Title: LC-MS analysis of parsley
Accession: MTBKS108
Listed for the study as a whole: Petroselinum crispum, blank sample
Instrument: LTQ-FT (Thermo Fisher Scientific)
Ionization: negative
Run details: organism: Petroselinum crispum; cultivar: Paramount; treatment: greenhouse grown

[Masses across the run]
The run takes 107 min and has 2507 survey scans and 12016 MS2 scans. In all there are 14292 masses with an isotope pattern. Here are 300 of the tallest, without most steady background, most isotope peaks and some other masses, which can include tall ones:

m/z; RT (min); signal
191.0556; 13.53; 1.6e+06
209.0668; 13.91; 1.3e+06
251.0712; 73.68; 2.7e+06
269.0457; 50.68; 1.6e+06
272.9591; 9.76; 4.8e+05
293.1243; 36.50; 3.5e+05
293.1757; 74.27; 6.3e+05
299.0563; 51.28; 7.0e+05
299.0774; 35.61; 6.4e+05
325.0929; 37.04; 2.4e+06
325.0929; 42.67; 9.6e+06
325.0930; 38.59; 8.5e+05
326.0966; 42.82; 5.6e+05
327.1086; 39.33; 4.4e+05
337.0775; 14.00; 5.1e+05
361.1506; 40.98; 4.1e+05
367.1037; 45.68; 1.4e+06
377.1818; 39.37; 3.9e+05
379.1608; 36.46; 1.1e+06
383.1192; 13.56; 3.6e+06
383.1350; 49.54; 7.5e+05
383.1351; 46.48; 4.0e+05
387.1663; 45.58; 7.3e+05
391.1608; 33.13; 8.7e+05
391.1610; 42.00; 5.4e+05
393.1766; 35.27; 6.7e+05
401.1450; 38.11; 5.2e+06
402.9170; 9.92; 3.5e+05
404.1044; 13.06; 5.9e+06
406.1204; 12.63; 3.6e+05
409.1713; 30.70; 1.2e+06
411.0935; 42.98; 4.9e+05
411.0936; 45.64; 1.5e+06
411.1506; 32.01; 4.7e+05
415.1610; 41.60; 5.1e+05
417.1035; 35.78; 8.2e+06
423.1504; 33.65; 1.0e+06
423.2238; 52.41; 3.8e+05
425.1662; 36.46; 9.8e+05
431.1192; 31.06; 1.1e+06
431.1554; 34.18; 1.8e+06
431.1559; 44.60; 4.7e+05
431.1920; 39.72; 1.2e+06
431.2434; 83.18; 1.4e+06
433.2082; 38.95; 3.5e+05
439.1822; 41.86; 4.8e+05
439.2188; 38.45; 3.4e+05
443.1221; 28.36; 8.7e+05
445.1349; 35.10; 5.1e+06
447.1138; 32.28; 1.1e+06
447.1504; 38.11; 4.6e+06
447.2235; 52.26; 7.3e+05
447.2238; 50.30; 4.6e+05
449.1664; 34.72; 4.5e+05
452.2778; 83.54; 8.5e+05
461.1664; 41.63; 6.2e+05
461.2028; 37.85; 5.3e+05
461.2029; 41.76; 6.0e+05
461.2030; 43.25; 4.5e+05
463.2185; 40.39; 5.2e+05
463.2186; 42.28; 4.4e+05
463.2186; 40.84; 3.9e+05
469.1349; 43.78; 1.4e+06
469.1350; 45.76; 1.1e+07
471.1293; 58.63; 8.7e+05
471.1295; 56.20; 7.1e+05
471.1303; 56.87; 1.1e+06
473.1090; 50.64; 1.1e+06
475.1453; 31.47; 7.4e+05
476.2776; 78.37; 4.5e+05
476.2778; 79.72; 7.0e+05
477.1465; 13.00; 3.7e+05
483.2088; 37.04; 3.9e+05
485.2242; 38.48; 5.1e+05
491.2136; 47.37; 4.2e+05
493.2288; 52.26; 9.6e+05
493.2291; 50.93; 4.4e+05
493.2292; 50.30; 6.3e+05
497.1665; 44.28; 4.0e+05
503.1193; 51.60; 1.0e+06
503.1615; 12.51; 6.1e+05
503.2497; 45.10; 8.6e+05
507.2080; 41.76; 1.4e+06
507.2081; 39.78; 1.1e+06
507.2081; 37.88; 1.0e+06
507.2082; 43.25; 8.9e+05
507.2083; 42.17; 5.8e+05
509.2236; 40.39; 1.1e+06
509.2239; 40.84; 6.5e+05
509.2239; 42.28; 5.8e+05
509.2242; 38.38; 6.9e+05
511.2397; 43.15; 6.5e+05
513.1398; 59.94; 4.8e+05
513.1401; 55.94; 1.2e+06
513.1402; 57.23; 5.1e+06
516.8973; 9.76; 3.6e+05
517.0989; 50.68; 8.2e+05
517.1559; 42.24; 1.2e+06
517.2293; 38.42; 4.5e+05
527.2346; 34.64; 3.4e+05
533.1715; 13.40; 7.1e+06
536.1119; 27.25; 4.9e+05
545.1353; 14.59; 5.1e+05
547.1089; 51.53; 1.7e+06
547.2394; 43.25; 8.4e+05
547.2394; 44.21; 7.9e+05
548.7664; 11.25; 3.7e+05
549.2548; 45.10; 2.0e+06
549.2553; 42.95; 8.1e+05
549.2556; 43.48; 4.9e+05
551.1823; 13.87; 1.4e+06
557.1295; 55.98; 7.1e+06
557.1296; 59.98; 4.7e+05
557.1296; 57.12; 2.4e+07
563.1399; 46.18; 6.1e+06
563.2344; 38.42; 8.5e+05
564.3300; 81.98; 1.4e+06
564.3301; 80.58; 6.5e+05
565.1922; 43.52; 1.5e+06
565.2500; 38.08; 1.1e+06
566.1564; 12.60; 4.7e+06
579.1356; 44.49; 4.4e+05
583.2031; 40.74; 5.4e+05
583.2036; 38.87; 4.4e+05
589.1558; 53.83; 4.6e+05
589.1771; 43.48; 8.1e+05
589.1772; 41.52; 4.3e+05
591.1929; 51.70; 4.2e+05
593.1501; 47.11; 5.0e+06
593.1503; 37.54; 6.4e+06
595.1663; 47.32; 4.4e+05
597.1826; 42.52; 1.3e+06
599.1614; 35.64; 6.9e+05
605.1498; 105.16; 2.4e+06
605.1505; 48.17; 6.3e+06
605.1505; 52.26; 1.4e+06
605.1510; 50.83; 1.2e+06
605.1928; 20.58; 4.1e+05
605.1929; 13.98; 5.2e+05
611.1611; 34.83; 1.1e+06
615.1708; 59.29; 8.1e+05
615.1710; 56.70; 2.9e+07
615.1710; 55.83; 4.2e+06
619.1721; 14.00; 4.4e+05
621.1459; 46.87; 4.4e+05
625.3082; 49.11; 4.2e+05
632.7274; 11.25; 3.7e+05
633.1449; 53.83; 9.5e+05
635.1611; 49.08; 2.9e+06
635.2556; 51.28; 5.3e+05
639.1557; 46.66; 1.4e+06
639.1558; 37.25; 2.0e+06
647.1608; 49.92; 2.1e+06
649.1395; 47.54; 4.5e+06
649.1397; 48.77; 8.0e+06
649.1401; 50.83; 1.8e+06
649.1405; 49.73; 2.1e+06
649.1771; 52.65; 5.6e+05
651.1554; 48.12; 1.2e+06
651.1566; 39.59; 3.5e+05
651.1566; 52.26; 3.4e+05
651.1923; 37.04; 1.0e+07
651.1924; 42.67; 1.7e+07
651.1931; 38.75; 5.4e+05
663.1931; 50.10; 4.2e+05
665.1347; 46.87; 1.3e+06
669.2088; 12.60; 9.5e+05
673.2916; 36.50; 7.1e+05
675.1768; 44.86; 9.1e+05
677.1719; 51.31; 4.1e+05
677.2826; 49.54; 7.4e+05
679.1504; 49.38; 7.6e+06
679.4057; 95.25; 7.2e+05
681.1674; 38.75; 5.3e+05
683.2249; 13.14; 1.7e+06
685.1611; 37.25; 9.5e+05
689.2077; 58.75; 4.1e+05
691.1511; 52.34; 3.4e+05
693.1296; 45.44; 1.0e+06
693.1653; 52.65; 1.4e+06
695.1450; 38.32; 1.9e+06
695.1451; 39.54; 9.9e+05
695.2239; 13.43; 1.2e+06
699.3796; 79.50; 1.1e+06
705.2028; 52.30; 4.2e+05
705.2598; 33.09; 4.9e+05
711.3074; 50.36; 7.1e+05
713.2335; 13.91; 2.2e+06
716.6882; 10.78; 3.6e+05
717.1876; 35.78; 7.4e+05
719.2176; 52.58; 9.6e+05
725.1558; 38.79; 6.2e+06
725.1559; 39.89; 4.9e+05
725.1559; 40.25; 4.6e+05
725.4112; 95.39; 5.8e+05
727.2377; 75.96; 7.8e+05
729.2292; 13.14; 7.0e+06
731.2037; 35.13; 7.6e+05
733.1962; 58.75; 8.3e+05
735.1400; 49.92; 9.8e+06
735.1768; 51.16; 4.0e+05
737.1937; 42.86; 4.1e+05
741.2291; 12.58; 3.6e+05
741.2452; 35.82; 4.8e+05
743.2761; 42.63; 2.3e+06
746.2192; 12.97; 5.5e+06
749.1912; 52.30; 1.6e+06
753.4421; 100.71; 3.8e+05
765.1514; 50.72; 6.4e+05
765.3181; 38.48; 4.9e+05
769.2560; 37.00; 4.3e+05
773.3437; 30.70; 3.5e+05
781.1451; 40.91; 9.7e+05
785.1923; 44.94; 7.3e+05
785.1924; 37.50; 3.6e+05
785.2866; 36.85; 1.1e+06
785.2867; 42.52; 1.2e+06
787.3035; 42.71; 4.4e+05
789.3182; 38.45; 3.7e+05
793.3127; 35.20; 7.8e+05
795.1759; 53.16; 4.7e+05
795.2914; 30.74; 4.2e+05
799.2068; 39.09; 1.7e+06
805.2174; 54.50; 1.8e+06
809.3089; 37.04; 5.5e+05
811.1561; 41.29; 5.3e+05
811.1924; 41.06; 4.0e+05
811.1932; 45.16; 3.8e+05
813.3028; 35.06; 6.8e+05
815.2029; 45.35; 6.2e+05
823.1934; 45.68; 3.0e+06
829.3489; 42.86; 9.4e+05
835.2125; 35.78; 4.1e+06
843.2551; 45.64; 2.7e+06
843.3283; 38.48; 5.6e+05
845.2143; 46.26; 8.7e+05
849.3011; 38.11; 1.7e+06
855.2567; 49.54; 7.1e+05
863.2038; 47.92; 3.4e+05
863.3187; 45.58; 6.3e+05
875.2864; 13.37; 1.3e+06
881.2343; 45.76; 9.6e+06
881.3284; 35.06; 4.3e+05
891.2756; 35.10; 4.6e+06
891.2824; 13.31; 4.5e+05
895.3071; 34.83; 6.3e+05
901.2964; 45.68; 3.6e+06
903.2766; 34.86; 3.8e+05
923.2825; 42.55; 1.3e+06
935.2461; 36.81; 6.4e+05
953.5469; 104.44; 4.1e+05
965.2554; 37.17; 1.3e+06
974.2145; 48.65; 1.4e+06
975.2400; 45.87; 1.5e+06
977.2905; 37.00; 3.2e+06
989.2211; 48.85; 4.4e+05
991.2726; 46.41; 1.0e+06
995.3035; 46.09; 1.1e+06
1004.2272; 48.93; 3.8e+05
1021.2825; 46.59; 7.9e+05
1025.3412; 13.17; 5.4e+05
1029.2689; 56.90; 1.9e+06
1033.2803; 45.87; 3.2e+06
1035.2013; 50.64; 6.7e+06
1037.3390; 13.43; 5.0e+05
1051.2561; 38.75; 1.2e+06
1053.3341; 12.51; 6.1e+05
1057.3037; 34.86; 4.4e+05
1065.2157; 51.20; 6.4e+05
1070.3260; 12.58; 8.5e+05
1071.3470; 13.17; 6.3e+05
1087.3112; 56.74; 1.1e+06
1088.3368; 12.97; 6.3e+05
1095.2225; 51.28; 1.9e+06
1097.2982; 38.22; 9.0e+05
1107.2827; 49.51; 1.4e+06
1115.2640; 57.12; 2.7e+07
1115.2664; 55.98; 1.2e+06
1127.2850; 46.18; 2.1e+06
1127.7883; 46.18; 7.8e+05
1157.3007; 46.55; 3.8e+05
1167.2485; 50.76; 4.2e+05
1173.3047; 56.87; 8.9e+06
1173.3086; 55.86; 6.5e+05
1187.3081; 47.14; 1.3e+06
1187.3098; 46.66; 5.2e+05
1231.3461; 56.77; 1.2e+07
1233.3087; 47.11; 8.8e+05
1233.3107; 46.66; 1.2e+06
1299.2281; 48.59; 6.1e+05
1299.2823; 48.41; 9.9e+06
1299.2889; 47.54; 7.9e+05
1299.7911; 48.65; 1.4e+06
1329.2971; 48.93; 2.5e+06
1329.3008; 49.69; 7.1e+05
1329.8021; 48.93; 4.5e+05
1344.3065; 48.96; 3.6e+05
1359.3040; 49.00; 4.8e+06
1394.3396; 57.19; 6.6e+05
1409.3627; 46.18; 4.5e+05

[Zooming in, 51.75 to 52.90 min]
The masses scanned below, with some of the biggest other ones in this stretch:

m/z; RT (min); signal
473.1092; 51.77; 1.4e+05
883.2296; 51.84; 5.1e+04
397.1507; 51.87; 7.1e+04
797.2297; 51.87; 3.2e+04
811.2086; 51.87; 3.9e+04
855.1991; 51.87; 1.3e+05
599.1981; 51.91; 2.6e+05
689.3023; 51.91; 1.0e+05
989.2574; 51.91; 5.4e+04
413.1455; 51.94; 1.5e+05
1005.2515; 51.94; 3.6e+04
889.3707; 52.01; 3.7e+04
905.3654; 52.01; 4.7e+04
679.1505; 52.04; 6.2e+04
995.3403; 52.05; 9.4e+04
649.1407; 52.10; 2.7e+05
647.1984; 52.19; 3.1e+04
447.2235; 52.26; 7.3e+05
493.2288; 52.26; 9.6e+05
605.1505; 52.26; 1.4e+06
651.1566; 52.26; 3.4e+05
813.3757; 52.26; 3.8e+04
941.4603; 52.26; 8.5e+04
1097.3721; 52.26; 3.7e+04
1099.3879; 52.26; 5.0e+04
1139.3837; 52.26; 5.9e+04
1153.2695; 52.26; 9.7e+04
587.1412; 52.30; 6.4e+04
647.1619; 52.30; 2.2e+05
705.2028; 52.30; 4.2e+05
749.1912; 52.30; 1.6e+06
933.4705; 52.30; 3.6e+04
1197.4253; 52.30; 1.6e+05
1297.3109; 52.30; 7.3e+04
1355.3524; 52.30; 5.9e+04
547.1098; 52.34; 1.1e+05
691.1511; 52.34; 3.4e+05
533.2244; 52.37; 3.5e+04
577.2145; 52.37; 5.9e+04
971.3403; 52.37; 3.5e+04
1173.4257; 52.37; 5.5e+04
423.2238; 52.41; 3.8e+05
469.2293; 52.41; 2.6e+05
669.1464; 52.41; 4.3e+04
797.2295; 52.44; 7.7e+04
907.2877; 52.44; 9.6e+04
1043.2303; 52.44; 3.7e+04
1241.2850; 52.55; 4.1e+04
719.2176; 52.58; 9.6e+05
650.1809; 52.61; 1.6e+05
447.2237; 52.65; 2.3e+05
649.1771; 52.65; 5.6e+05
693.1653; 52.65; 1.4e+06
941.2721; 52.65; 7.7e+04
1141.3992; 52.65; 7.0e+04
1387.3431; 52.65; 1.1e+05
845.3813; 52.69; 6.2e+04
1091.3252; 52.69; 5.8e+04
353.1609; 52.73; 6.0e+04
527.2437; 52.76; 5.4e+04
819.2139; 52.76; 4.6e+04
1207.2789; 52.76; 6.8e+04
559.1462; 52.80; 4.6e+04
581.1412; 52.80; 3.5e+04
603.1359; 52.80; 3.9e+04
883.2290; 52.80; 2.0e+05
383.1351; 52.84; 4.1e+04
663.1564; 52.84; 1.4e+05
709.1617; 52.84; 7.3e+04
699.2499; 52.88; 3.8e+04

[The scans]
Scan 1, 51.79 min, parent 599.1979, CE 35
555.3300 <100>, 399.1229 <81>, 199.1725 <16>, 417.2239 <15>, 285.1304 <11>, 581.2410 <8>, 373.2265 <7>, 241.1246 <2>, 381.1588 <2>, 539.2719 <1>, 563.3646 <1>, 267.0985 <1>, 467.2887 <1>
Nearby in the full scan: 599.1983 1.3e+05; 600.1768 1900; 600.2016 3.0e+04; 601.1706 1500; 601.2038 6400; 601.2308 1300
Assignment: Ion formula probably C27H35O15-. A better scan would help confirm this. Much of the strong signal is not assigned to this ion.

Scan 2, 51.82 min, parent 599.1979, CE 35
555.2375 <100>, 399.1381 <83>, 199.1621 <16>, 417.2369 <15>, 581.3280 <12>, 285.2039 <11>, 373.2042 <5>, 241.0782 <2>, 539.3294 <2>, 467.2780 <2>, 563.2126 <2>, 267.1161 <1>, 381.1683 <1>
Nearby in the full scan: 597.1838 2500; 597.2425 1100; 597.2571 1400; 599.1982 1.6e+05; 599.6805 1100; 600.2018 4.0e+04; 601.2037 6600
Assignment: Ion formula probably C27H35O15-. A better scan would help confirm this. Much of the strong signal is not assigned to this ion.

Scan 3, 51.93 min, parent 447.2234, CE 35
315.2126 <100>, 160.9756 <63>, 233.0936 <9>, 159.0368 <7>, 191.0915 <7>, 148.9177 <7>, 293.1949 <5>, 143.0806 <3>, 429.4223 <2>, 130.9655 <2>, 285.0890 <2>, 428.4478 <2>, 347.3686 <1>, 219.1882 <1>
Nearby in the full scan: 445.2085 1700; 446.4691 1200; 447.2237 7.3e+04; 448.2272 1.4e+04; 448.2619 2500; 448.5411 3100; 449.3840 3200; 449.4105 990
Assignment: Ion formula probably C21H35O10-. This ion alone may not settle the call. Much of the strong signal is not assigned to this ion.

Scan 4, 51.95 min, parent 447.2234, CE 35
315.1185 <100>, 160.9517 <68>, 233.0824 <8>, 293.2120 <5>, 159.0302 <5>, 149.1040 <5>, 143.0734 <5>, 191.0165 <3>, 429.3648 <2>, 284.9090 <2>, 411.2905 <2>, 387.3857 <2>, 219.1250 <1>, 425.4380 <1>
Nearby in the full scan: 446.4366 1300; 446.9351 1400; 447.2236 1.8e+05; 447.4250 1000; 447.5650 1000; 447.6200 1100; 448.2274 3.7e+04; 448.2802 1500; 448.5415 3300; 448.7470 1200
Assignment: Ion formula probably C21H35O10-. This ion alone may not settle the call. Much of the strong signal is not assigned to this ion.

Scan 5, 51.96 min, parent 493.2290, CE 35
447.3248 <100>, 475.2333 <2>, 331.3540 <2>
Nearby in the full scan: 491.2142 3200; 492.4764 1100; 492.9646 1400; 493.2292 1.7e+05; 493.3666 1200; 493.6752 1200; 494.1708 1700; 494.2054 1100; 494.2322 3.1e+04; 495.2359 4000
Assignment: Ion formula probably C22H37O12-. A better scan would help confirm this. Much of the strong signal is not assigned to this ion.

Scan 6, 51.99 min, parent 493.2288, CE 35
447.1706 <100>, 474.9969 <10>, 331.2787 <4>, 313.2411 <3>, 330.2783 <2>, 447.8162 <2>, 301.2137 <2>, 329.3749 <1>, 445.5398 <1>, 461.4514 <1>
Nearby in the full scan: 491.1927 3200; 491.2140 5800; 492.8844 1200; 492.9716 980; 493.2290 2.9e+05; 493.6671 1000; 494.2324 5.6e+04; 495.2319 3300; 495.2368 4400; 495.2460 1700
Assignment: Ion formula probably C22H37O12-. A better scan would help confirm this. Much of the strong signal is not assigned to this ion.

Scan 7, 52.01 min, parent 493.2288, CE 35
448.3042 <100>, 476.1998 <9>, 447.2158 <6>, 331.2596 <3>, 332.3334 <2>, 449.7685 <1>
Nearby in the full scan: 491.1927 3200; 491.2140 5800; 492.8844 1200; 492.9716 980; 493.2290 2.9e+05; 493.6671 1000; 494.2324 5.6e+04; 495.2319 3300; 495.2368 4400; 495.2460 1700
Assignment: Ion formula probably C22H37O12-. A better scan would help confirm this. Much of the strong signal is not assigned to this ion.

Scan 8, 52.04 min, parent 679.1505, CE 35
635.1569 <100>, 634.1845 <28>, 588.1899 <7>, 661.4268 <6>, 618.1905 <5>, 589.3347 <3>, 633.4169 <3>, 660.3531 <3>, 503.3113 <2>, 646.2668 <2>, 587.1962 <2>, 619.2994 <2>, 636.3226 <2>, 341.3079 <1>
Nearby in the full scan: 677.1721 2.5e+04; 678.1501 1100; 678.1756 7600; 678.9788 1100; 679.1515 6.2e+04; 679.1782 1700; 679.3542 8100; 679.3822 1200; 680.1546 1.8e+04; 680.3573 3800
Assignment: Ranked ion formulas (unconfirmed): C23H36O21P-, score 0.08.

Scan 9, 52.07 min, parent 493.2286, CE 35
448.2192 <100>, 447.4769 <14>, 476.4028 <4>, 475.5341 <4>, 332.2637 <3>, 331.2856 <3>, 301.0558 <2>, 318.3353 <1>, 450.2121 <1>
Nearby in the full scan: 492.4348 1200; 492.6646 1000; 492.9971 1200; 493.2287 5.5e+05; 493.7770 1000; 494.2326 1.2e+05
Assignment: Ion formula probably C22H37O12-. A better scan would help confirm this. Much of the strong signal is not assigned to this ion.

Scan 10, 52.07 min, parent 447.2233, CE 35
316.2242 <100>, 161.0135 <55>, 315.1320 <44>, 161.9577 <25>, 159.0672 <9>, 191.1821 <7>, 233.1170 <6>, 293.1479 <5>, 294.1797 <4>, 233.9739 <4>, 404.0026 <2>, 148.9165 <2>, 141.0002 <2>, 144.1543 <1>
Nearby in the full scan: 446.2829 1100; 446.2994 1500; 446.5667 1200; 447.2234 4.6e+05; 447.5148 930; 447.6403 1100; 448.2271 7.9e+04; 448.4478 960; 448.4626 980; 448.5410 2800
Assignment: Ion formula probably C21H35O10-. This ion alone may not settle the call.

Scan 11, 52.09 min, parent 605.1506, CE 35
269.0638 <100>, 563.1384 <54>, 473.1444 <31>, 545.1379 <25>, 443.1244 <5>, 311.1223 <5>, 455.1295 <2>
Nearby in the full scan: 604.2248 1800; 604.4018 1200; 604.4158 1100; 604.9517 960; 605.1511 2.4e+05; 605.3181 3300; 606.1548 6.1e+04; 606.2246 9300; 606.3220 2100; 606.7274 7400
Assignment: Ion formula probably C28H29O15-. A better scan would help confirm this. Much of the strong signal is not assigned to this ion.

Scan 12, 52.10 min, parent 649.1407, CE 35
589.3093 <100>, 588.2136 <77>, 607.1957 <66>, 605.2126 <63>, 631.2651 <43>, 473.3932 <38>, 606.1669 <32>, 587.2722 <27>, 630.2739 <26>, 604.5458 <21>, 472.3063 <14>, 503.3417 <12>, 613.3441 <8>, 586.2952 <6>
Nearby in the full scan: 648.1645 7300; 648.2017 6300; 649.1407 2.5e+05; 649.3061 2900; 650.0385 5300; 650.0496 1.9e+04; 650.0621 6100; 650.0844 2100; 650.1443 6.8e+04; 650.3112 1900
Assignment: Ion formula probably C29H29O17-. Much of the strong signal is not assigned to this ion.

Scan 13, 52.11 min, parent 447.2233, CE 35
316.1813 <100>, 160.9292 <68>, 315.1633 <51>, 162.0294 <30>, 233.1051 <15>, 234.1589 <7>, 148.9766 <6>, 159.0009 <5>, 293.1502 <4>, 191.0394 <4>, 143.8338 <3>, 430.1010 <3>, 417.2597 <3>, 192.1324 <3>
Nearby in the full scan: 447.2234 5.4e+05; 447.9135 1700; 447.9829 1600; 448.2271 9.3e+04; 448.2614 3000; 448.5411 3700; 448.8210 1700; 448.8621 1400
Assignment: Ion formula probably C21H35O10-. This ion alone may not settle the call. Much of the strong signal is not assigned to this ion.

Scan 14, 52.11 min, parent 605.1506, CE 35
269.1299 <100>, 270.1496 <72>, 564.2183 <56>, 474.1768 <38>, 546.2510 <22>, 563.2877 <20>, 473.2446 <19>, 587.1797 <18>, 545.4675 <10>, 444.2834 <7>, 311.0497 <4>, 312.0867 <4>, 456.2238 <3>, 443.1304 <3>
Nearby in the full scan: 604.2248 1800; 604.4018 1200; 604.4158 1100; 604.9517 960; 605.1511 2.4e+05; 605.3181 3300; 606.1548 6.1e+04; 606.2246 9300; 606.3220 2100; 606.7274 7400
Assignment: Ion formula probably C28H29O15-. This ion alone may not settle the call. Much of the strong signal is not assigned to this ion.

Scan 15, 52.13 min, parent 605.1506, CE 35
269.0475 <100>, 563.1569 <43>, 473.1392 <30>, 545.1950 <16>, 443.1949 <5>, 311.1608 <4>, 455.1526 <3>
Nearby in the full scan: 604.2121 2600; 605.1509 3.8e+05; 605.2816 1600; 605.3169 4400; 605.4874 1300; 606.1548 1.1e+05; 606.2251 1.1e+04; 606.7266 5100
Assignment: Ion formula probably C28H29O15-. A better scan would help confirm this.

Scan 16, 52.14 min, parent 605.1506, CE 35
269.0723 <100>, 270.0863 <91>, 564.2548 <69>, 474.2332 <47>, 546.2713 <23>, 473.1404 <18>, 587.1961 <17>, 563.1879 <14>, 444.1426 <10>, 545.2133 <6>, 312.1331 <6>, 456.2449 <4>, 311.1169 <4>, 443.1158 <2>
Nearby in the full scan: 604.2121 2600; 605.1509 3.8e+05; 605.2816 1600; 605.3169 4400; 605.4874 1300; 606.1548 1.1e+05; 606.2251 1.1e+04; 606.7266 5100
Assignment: Ion formula probably C28H29O15-. A better scan would help confirm this. Much of the strong signal is not assigned to this ion.

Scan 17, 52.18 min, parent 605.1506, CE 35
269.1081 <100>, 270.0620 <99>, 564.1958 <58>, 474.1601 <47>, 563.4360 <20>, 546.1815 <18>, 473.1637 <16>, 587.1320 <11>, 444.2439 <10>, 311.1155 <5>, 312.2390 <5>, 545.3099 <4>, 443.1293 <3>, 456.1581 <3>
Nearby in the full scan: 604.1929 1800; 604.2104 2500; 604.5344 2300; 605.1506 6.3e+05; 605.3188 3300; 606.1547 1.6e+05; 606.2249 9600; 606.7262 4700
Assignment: Ion formula probably C28H29O15-. This ion alone may not settle the call. Much of the strong signal is not assigned to this ion.

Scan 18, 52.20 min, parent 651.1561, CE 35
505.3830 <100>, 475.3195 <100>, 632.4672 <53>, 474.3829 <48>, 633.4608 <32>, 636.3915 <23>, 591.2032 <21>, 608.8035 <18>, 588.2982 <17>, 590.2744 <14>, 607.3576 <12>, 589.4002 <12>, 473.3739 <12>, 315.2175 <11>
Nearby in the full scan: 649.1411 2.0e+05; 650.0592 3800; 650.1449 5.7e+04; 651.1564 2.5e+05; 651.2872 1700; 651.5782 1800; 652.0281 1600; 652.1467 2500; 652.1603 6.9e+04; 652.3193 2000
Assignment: Elutes with scan 11, and together they fit one molecule, C28H30O15, as [M-H]- there and [M+HCOO]- here. So this ion is probably C29H31O17-.

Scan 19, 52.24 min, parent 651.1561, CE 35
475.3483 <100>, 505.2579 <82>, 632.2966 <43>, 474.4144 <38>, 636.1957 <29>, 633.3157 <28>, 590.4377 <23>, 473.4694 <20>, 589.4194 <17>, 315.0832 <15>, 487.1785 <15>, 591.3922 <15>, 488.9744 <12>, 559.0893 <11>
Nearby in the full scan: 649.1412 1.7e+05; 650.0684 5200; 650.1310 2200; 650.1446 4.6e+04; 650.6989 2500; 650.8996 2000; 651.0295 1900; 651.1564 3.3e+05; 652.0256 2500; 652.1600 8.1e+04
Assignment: Elutes with scan 11, and the two masses fit one molecule, C28H30O15, as [M-H]- there and [M+HCOO]- here. So this ion is probably C29H31O17-.

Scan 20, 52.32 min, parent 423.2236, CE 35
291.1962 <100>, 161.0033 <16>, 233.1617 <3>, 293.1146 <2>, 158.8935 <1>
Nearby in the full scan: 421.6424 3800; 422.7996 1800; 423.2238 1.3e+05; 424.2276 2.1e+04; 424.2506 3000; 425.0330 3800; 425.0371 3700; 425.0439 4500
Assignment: Ion formula C19H35O10-; adduct and structure open. A better scan would help confirm this. (p = 0.95).
Annotated peaks:
- 291.1962: C18H27O3-
Chance of each structure for C19H36O10 [M-H]-:
- CCCCCCCCOC1OC(COC2OCC(O)C(O)C2O)C(O)C(O)C1O 0.09
- CCCCCCCCOC1OC(CO)C(O)C(O)C1OC1OCC(O)C(O)C1O 0.04
- other 0.87

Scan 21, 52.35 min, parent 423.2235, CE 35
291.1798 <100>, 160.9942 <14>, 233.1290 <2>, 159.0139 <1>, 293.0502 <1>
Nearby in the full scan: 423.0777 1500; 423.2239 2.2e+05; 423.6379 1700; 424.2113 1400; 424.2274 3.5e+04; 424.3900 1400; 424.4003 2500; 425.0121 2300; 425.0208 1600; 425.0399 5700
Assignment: Ion formula C19H35O10-; adduct and structure open. A better scan would help confirm this.

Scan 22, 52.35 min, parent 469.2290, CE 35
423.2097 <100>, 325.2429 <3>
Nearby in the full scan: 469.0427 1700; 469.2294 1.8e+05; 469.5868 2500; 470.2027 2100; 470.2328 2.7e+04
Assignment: Ion formula C20H37O12-; adduct and structure open. This ion alone may not settle the call. Much of the strong signal is not assigned to this ion.

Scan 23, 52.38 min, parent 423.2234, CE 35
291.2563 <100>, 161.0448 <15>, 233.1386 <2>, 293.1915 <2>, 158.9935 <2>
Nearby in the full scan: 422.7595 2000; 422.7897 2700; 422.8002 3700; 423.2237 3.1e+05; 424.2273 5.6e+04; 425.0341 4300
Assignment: Ion formula C19H35O10-; adduct and structure open. A better scan would help confirm this.

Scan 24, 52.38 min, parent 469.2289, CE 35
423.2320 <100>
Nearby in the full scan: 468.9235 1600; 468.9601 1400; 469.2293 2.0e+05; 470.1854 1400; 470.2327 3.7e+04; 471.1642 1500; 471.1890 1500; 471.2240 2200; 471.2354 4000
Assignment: Ion formula C20H37O12-; adduct and structure open. This ion alone may not settle the call. Much of the strong signal is not assigned to this ion.

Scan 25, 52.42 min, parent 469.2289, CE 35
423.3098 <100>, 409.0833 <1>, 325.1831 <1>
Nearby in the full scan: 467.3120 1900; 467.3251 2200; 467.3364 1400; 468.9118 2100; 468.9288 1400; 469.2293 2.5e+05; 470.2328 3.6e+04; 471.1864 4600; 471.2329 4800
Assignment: Ion formula C20H37O12-; adduct and structure open. This ion alone may not settle the call. Much of the strong signal is not assigned to this ion.

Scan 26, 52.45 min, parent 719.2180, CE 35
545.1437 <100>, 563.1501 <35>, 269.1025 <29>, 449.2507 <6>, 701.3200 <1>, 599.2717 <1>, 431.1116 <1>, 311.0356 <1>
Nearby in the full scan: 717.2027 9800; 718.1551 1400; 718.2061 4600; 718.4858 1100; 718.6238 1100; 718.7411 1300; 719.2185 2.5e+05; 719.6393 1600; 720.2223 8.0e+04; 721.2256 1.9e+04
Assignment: Ranked ion formulas (unconfirmed): C28H40N4O16P-, score 0.27.

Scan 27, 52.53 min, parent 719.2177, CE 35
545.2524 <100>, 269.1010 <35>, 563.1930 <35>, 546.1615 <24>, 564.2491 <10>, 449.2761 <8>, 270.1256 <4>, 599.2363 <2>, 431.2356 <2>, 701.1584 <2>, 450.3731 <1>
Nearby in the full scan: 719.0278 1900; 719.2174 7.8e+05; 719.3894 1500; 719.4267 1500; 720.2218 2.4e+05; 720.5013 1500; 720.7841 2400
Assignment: Ranked ion formulas (unconfirmed): C28H40N4O16P-, score 0.11.

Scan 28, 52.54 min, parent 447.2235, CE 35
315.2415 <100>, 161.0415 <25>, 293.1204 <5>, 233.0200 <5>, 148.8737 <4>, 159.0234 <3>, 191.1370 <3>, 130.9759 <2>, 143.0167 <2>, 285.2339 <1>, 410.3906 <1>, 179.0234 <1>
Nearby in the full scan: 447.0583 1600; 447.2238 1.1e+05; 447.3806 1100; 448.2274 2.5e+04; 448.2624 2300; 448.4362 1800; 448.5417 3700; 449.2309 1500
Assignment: Ion formula probably C21H35O10-. This ion alone may not settle the call. Much of the strong signal is not assigned to this ion.

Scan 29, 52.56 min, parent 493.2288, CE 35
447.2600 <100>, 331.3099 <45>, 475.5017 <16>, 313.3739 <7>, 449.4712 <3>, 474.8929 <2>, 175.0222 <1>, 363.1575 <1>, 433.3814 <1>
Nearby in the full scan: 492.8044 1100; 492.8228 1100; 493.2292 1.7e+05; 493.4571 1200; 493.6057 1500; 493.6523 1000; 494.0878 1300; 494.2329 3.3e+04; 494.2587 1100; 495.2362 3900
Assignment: Ion formula probably C22H37O12-. A better scan would help confirm this. Much of the strong signal is not assigned to this ion.

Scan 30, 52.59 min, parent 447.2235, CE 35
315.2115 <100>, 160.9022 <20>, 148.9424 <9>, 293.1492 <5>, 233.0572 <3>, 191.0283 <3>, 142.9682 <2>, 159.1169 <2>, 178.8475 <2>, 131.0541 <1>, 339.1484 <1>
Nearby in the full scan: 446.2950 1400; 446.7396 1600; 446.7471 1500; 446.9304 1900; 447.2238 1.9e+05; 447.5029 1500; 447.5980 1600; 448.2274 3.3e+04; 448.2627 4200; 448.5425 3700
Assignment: Ion formula probably C21H35O10-. This ion alone may not settle the call. Much of the strong signal is not assigned to this ion.

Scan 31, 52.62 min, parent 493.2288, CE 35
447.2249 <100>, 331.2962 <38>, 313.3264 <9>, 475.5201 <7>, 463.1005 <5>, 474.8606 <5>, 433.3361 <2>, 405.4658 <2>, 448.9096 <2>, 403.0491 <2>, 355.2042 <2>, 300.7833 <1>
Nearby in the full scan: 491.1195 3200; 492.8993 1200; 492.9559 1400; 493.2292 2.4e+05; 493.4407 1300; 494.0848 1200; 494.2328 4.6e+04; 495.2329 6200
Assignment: Ion formula probably C22H37O12-. (p = 0.81).
Annotated peaks:
- 447.2249: C21H35O10- (CH2O2 lost)

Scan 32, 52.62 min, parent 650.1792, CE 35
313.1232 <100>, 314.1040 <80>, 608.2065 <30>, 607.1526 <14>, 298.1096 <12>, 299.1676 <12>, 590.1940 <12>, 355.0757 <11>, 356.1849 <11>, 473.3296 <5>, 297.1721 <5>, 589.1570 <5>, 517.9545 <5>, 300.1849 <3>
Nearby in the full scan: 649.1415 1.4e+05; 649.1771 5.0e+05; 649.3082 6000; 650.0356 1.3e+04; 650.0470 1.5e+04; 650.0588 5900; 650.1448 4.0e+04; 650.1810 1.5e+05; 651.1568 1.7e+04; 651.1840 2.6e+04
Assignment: Ranked ion formulas (unconfirmed): C33H33NO11P-, score 0.19.

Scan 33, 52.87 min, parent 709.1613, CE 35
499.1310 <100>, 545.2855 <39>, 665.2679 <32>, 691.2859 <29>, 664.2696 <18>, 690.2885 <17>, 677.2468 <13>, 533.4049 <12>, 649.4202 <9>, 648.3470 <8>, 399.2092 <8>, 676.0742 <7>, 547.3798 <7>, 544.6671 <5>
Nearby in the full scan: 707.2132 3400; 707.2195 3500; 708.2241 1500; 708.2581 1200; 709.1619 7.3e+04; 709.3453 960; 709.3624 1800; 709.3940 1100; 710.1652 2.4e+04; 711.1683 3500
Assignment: Ion formula probably C31H33O19-. Much of the strong signal is not assigned to this ion.

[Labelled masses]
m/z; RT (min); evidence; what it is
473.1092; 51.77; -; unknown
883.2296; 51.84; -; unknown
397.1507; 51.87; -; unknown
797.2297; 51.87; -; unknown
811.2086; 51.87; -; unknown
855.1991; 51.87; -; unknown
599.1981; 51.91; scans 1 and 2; tentatively C27H35O15- (the spectrum may be mixed)
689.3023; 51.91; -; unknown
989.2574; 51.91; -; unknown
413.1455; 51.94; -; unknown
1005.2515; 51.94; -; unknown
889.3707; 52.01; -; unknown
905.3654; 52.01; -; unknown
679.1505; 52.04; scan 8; unknown
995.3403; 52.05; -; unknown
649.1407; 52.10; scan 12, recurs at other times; tentatively C29H29O17- (the spectrum may be mixed) (perhaps background, or a peak's tail)
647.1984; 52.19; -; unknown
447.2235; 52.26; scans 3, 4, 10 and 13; tentatively C21H35O10- (the spectrum may be mixed)
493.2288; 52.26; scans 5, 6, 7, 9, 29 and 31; tentatively C22H37O12- (the spectrum may be mixed)
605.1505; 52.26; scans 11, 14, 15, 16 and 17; tentatively C28H29O15- (the spectrum may be mixed), which with 651.1566 and 587.1412 fits [M-H]- of C28H30O15
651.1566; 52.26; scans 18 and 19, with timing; probably [M+HCOO]- of the molecule that gives 605.1505 (tentatively C28H30O15)
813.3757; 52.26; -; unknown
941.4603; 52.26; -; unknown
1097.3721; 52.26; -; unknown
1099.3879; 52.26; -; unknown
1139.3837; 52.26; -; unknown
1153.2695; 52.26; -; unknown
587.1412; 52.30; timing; probably [M-H-H2O]- of the molecule that gives 605.1505 (tentatively C28H30O15)
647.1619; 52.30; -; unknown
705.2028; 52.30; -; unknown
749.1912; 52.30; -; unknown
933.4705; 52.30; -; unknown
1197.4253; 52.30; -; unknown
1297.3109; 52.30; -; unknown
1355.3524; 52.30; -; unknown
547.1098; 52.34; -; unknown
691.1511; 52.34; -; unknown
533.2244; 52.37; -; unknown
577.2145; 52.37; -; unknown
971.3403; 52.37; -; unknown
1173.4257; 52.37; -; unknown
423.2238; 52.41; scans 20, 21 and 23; probably C19H35O10-
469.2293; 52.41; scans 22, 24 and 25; probably C20H37O12- (the spectrum may be mixed)
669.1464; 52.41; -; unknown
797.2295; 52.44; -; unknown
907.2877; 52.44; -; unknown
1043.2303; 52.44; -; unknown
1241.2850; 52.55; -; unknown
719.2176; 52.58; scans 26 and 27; unknown
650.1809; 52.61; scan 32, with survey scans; probably an isotope peak of 649.1771
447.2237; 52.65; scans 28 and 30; tentatively C21H35O10- (the spectrum may be mixed)
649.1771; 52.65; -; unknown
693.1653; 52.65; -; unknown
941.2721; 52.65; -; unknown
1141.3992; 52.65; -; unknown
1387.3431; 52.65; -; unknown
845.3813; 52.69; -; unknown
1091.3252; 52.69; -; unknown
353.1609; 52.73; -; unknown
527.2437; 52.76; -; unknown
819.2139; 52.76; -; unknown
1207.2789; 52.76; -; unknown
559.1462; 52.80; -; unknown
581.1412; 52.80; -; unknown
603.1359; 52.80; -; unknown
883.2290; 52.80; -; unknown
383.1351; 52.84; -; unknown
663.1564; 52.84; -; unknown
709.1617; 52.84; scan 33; tentatively C31H33O19- (the spectrum may be mixed)
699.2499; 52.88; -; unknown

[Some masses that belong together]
- At 52.26 min, 3 masses probably come from one molecule, C28H30O15: 605.1505 [M-H]-, 651.1566 [M+HCOO]- and 587.1412 [M-H-H2O]-.